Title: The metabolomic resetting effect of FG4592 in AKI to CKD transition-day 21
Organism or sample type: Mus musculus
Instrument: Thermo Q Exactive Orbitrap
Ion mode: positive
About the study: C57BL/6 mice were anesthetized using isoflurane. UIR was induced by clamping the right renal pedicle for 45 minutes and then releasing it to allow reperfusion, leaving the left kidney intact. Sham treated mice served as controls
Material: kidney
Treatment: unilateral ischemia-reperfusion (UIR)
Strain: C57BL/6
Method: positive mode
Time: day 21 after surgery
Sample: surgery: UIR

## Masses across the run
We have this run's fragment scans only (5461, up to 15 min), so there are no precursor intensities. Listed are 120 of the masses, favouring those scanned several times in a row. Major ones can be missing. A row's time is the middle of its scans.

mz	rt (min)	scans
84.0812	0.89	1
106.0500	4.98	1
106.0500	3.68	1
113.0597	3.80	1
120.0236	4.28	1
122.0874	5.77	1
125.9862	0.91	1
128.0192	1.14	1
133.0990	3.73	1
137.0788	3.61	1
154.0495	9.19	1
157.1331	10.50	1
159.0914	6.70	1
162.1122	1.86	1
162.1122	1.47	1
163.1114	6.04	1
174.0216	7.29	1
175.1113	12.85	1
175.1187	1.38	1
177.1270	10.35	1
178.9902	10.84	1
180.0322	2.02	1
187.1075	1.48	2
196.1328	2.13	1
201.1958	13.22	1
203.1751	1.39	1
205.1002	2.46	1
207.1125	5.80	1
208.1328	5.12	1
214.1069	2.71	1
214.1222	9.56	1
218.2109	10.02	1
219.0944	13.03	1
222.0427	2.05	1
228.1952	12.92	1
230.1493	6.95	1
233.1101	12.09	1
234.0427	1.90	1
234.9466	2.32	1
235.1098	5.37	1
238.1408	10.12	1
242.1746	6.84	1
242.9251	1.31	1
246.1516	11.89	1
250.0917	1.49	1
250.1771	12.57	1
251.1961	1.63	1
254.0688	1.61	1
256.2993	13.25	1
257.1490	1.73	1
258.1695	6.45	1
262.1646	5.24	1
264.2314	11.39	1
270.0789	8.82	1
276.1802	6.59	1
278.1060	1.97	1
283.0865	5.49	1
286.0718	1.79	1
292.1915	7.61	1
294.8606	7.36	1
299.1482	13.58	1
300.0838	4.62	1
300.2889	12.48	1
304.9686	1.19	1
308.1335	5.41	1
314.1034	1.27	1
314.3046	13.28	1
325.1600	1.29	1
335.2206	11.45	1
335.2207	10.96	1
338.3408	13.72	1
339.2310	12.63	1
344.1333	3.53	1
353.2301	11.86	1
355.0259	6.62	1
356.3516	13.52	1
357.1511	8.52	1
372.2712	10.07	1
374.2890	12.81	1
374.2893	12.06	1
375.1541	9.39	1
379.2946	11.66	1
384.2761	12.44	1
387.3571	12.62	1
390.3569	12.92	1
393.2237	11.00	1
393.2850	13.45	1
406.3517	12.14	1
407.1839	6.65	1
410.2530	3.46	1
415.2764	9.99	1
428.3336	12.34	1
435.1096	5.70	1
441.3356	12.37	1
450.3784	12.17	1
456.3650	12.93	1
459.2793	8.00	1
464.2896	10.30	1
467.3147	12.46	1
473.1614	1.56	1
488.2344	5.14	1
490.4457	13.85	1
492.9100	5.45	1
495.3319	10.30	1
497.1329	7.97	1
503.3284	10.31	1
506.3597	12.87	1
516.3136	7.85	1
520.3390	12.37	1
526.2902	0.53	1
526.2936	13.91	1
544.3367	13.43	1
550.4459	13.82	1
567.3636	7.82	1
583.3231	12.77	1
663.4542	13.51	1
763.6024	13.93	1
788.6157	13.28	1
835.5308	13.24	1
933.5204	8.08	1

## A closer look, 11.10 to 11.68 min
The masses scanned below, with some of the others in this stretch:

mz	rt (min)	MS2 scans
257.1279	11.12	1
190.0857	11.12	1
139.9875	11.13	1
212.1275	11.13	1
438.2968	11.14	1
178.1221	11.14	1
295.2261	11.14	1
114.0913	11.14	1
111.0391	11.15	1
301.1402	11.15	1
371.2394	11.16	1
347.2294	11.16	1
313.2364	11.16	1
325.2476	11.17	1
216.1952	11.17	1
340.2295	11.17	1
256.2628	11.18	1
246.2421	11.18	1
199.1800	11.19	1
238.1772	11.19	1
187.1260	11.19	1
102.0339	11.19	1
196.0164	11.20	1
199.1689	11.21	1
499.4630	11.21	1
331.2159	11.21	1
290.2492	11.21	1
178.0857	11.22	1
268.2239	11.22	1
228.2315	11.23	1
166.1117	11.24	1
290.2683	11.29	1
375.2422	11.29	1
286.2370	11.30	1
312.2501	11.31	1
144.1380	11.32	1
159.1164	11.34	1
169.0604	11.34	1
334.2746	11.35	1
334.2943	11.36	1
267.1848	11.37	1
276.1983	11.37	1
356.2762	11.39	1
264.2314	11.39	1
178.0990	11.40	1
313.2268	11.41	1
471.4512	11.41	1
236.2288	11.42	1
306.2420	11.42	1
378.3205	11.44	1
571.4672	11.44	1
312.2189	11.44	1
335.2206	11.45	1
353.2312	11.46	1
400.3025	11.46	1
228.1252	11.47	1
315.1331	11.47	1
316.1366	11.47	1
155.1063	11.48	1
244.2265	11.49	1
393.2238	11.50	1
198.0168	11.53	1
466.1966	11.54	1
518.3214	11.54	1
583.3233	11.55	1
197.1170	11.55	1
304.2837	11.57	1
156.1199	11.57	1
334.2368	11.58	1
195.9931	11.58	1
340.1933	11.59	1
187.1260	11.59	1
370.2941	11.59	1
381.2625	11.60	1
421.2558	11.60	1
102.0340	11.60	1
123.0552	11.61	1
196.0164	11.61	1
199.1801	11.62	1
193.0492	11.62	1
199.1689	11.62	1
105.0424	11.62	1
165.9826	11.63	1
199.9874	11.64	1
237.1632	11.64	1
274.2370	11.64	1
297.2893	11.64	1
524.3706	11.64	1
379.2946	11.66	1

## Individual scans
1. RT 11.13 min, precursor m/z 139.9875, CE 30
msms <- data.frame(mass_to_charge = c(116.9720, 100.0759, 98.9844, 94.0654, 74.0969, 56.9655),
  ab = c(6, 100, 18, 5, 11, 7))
No confident match or formula. The spectrum may be mixed.

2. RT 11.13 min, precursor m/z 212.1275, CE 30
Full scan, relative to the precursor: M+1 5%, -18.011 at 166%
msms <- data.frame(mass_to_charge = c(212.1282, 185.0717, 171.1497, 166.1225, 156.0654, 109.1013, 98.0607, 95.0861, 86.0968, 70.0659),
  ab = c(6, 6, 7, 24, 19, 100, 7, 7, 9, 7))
Likely formula C11H17NO3 ([M+H]+, ion C11H18NO3+). Estimated probability 0.85. Class: Carboxylic acids and derivatives.
Peak formulas, by exact mass: 70.0659 C4H8N+ (C7H10O3 lost); 86.0968 C5H12N+ (C6H6O3 lost); 95.0861 C7H11+ (C4H7NO3 lost); 98.0607 C5H8NO+ (C6H10O2 lost); 109.1013 C8H13+ (C3H5NO3 lost); 156.0654 C7H10NO3+ (C4H8 lost); 166.1225 C10H16NO+ (CH2O2 lost); 212.1282 precursor

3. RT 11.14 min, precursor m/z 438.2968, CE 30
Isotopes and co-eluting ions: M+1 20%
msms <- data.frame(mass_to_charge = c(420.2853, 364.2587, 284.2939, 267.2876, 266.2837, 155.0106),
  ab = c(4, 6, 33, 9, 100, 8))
The ion is C21H45NO6P+.

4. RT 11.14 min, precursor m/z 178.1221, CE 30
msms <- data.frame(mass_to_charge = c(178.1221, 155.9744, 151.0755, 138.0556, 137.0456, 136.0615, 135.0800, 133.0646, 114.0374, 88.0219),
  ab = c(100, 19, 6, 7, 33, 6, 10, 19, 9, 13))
The ion is C11H16NO+. A better scan would help confirm this. The spectrum may be mixed.

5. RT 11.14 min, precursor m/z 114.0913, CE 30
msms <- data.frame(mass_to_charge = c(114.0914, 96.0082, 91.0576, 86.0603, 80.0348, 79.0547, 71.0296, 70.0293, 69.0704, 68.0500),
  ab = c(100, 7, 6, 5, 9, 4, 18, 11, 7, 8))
Likely formula C6H11NO ([M+H]+, ion C6H12NO+). Estimated probability 0.75. The spectrum may be mixed.
Chance of each structure for C6H11NO [M+H]+: Caprolactam, OC1=NCCCCC1, p=15%; 2-hydroxyhexanenitrile, CCCCC(O)C#N, p=6%; none of these, p=79%
Peak formulas, by exact mass: 68.0500 C4H6N+ (C2H6O lost); 69.0704 C5H9+ (CH3NO lost); 70.0293 C3H4NO+ (C3H8 lost); 79.0547 C6H7+ (H2O + NH3 lost); 86.0603 C4H8NO+ (C2H4 lost); 114.0914 precursor

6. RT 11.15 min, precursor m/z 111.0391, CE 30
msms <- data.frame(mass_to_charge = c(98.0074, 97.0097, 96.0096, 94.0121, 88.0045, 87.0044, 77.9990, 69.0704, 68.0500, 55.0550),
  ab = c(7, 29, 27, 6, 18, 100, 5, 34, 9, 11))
Unassigned. The spectrum may be mixed.

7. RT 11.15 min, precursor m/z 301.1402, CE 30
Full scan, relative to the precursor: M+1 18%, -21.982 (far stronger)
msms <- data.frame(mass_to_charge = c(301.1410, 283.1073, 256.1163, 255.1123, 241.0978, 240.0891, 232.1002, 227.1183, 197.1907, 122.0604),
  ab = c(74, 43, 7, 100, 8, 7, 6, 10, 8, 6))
The ion is C16H22NaO4+. A better scan would help confirm this. Some main peaks are unassigned, so the spectrum may be mixed.

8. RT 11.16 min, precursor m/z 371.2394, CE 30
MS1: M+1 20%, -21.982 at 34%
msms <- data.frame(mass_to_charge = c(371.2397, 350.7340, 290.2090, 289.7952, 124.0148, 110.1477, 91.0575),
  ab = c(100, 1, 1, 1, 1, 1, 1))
The ion is C18H36NaO6+. Another ion of the same compound would help confirm this.

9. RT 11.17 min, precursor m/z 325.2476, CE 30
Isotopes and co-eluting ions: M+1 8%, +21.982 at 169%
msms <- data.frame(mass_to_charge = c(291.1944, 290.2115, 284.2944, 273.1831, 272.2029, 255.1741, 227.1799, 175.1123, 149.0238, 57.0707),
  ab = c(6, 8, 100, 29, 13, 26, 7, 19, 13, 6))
Not annotated.

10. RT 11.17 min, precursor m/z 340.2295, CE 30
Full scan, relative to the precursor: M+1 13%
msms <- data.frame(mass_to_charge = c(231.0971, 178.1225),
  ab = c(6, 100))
Likely formula C19H33NO2S ([M+H]+, ion C19H34NO2S+). A better scan would help confirm this. Estimated probability 0.84.
Peak formulas, by exact mass: 178.1225 C11H16NO+ (C8H18OS lost)

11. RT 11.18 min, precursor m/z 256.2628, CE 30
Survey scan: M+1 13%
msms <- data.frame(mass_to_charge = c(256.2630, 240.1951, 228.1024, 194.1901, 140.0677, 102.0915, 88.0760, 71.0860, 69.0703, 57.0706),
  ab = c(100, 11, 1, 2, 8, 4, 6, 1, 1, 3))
The ion is C16H34NO+.

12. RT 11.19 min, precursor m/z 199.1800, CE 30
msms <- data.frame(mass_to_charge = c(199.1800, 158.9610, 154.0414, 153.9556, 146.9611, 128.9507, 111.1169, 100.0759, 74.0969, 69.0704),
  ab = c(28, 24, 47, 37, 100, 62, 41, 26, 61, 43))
Likely formula C11H22N2O ([M+H]+, ion C11H23N2O+). Some main peaks are unassigned, so the spectrum may be mixed. The spectrum may be mixed.

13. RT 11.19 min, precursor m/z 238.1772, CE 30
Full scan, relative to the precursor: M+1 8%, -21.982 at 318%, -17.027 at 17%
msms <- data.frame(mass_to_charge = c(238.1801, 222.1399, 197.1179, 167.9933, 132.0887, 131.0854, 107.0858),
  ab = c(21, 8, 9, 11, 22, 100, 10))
The ion is C12H25NNaO2+. Another ion of the same compound would help confirm this. Some main peaks are unassigned, so the spectrum may be mixed.

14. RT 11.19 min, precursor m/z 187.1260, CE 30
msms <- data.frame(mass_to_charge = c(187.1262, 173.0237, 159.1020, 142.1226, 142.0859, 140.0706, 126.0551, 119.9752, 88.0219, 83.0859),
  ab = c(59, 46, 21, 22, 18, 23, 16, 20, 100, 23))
By mass alone: 83.0859 C6H11+. The spectrum may be mixed.

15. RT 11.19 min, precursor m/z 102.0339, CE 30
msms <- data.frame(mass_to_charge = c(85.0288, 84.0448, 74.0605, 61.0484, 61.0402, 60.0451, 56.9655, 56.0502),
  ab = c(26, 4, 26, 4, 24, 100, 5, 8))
No confident match or formula. The spectrum may be mixed.

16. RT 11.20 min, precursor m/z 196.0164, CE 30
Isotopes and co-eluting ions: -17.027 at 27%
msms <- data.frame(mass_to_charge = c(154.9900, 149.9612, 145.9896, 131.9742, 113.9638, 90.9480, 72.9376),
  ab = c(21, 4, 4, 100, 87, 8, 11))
Likely inorganic or metal-containing ion. Estimated probability 0.80.

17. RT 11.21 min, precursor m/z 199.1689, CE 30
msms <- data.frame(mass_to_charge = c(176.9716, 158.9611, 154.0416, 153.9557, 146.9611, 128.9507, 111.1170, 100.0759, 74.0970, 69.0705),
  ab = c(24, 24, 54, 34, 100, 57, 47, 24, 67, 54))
The ion is C12H23O2+. Some main peaks are unassigned, so the spectrum may be mixed. The spectrum may be mixed.

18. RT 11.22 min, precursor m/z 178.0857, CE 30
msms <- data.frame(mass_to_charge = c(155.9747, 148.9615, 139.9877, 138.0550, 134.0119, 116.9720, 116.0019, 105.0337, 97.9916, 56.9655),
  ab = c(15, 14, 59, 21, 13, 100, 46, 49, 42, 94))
Ion formula probably C10H12NO2+. Another ion of the same compound would help confirm this. Some main peaks are unassigned, so the spectrum may be mixed. The spectrum may be mixed.

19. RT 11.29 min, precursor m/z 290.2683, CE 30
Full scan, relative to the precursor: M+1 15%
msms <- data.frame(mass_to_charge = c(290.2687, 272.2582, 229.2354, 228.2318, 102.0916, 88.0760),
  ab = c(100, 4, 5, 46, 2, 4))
Likely formula C16H35NO3 ([M+H]+, ion C16H36NO3+). Estimated probability 0.81.
Chance of each structure for C16H35NO3 [M+H]+: N,N-bis(2-hydroxyethyl)dodecan-1-amine oxide, CCCCCCCCCCCC[N+]([O-])(CCO)CCO, p=23%; 2-[decyl-[2-(2-hydroxyethoxy)ethyl]amino]ethanol, CCCCCCCCCCN(CCO)CCOCCO, p=21%; 1-[bis(2-hydroxyethyl)amino]dodecan-2-ol, CCCCCCCCCCC(O)CN(CCO)CCO, p=5%; none of these, p=51%
Peak formulas, by exact mass: 88.0760 C4H10NO+; 102.0916 C5H12NO+ (C11H24O2 lost); 228.2318 C14H30NO+ (C2H6O2 lost); 272.2582 C16H34NO2+ (H2O lost); 290.2687 precursor

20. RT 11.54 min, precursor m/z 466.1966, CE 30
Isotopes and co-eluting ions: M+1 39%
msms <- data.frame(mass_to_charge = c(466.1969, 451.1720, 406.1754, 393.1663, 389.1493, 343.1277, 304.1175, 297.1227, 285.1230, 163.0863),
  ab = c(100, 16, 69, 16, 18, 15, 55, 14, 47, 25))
Likely formula C25H27N3O6 ([M+H]+, ion C25H28N3O6+).

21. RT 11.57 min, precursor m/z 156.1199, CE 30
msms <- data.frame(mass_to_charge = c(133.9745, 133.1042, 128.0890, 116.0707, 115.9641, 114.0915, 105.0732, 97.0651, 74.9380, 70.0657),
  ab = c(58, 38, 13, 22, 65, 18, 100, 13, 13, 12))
No confident match or formula. The spectrum may be mixed.

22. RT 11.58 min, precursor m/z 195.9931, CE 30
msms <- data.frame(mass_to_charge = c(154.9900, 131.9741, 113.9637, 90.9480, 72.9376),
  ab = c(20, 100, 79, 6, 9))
Likely inorganic or metal-containing ion. Estimated probability 0.80. The spectrum may be mixed.

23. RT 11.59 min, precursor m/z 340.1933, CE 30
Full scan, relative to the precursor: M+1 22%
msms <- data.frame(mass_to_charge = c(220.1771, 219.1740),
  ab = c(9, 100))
Ion formula probably C18H30NO3S+. Estimated probability 0.78.
Peak formulas, by exact mass: 219.1740 C15H23O+ (C3H7NO2S lost)

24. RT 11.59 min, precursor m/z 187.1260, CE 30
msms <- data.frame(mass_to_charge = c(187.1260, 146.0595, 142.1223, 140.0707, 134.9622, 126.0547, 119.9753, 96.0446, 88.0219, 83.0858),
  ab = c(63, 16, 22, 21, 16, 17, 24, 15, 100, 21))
Ion formula probably C9H19N2S+. This spectrum alone may not be enough to confirm it. The spectrum may be mixed.

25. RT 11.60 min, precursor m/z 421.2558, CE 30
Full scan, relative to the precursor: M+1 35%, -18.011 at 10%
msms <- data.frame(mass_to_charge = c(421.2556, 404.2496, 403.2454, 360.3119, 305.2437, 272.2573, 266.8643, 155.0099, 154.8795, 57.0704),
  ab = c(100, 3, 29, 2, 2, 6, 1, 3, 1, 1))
Likely formula C22H38O6 ([M+Na]+, ion C22H38NaO6+). Estimated probability 0.86.
Peak formulas, by exact mass: 57.0704 C4H9+; 403.2454 C22H36NaO5+ (H2O lost); 421.2556 precursor

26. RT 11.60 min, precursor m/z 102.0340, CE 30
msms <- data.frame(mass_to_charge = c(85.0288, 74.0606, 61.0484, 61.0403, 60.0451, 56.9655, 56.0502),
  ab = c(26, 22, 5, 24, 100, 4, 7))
No annotation. The spectrum may be mixed.

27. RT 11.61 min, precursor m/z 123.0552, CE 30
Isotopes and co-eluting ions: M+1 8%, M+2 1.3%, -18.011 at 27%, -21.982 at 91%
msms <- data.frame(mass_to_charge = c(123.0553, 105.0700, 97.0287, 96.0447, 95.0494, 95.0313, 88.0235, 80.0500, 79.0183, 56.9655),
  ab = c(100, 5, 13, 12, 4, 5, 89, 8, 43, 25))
Likely formula C6H6N2O ([M+H]+, ion C6H7N2O+).

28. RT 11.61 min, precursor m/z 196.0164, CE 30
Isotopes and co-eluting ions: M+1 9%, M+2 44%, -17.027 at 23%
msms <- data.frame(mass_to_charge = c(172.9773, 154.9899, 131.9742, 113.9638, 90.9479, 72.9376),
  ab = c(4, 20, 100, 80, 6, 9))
Likely inorganic or metal-containing ion. Estimated probability 0.80.

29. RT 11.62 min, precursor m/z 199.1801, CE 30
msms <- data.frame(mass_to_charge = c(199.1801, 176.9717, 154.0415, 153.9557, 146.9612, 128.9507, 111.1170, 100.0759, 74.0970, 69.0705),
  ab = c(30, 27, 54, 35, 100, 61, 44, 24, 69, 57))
Likely formula C11H22N2O ([M+H]+, ion C11H23N2O+). Some main peaks are unassigned, so the spectrum may be mixed. The spectrum may be mixed.

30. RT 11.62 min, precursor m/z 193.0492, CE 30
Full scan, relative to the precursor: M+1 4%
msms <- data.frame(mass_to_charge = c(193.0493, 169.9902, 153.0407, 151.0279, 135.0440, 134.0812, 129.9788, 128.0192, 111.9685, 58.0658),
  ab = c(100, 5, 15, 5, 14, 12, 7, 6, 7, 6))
No annotation.

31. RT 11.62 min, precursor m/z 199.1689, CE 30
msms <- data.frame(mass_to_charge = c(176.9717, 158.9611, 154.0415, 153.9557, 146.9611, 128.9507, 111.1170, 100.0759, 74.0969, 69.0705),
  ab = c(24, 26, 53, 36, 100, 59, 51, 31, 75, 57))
The ion is C12H23O2+. Some main peaks are unassigned, so the spectrum may be mixed. The spectrum may be mixed.

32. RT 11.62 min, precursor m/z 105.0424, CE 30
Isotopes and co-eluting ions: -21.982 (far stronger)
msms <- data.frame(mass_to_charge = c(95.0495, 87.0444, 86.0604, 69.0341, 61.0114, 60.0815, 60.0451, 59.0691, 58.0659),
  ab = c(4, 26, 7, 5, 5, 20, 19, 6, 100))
Not annotated.

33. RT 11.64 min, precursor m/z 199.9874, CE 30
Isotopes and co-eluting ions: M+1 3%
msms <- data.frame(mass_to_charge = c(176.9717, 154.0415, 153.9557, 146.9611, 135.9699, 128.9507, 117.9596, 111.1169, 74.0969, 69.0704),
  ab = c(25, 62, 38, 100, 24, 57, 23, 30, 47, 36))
Likely iron adduct ion: FeC5H8N2O3+. Estimated probability 0.96.

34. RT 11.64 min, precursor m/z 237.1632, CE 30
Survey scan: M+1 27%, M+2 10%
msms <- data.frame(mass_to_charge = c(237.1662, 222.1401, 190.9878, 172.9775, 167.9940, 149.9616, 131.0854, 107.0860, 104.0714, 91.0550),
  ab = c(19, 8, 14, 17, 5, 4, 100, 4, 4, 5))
Ion formula probably C18H21+. This spectrum alone may not be enough to confirm it. Estimated probability 0.79.
Peak formulas, by exact mass: 91.0550 C7H7+ (C11H14 lost); 107.0860 C8H11+ (C10H10 lost); 131.0854 C10H11+ (C8H10 lost); 237.1662 precursor

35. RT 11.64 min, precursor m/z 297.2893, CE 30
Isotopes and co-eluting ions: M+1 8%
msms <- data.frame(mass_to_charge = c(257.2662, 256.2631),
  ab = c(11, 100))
Ion formula probably C18H37N2O+. Estimated probability 0.53.
Peak formulas, by exact mass: 256.2631 C16H34NO+ (C2H3N lost)

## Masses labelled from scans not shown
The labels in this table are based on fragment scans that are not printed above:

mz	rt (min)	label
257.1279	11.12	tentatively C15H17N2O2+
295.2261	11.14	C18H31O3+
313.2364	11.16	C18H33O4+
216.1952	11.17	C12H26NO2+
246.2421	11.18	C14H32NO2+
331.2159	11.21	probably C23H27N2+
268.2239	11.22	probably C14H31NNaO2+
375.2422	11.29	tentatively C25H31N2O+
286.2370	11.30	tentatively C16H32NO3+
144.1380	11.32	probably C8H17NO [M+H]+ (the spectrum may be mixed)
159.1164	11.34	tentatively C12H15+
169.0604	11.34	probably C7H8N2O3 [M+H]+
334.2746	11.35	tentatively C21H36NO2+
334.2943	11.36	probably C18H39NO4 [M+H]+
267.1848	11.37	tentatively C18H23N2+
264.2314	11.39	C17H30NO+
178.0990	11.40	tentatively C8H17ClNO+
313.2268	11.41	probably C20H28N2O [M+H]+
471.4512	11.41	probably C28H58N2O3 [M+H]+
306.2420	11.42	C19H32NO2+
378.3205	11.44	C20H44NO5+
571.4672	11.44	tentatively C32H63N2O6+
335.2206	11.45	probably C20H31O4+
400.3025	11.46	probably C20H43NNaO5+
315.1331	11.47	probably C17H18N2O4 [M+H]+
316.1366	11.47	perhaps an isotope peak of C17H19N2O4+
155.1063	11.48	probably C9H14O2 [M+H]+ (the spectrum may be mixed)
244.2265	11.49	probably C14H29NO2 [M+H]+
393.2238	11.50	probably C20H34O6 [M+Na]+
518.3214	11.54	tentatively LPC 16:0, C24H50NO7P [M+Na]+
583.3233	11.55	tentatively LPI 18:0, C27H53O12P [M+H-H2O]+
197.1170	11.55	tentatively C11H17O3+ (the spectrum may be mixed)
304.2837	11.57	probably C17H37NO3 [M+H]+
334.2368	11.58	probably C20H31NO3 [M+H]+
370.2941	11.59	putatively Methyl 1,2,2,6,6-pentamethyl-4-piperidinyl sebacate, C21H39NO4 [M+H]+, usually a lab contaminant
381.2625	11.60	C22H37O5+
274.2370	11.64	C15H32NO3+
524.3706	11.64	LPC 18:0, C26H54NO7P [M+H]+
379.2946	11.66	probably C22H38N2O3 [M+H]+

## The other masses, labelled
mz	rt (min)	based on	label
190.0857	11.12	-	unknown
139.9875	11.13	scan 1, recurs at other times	unknown (perhaps background, or a peak's tail)
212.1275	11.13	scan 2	probably C11H17NO3 [M+H]+
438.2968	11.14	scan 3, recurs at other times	probably C21H45NO6P+ (perhaps background, or a peak's tail)
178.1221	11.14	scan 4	probably C11H16NO+ (the spectrum may be mixed)
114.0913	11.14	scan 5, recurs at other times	probably C6H11NO [M+H]+ (the spectrum may be mixed) (perhaps background, or a peak's tail)
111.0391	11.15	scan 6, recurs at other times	unknown (perhaps background, or a peak's tail)
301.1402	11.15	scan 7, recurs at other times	probably C16H22NaO4+ (the spectrum may be mixed) (perhaps background, or a peak's tail)
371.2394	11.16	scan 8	probably C18H36NaO6+
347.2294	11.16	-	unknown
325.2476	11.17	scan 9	unknown
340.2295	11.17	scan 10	probably C19H33NO2S [M+H]+
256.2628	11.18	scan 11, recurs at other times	probably C16H34NO+ (perhaps background, or a peak's tail)
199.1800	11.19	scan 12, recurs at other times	probably C11H22N2O [M+H]+ (the spectrum may be mixed) (perhaps background, or a peak's tail)
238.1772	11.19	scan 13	probably C12H25NNaO2+ (the spectrum may be mixed)
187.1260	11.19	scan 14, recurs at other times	unknown (perhaps background, or a peak's tail)
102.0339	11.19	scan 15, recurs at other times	unknown (perhaps background, or a peak's tail)
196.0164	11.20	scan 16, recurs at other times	probably an inorganic or metal-containing ion (perhaps background, or a peak's tail)
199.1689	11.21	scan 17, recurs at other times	probably C12H23O2+ (the spectrum may be mixed) (perhaps background, or a peak's tail)
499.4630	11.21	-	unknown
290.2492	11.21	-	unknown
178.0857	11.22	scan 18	tentatively C10H12NO2+ (the spectrum may be mixed)
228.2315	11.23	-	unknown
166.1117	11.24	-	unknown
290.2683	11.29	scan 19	probably C16H35NO3 [M+H]+
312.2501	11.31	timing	probably [M+Na]+ of the molecule that gives 290.2683 (C16H35NO3)
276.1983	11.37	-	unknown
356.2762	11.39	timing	probably [M+Na]+ of the molecule that gives 334.2943 (C18H39NO4)
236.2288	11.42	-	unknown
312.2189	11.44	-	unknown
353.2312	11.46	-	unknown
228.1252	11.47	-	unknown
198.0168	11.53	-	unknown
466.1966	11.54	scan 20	probably C25H27N3O6 [M+H]+
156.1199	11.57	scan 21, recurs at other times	unknown (perhaps background, or a peak's tail)
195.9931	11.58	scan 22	probably an inorganic or metal-containing ion
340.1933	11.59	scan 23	tentatively C18H30NO3S+
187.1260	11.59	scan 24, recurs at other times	tentatively C9H19N2S+ (the spectrum may be mixed) (perhaps background, or a peak's tail)
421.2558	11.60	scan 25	probably C22H38O6 [M+Na]+
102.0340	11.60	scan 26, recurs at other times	unknown (perhaps background, or a peak's tail)
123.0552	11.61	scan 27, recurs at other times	probably C6H6N2O [M+H]+ (perhaps background, or a peak's tail)
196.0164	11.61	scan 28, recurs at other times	probably an inorganic or metal-containing ion (perhaps background, or a peak's tail)
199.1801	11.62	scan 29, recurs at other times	probably C11H22N2O [M+H]+ (the spectrum may be mixed) (perhaps background, or a peak's tail)
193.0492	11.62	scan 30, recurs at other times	unknown (perhaps background, or a peak's tail)
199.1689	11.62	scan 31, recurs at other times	probably C12H23O2+ (the spectrum may be mixed) (perhaps background, or a peak's tail)
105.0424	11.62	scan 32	unknown
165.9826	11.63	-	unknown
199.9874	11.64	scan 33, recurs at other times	probably an iron adduct ion (perhaps background, or a peak's tail)
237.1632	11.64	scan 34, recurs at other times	tentatively C18H21+ (perhaps background, or a peak's tail)
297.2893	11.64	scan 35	tentatively C18H37N2O+

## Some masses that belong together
- At 11.29 min, 2 masses probably come from one molecule, C16H35NO3: 290.2683 [M+H]+ and 312.2501 [M+Na]+.
- At 11.36 min, 2 masses probably come from one molecule, C18H39NO4: 334.2943 [M+H]+ and 356.2762 [M+Na]+.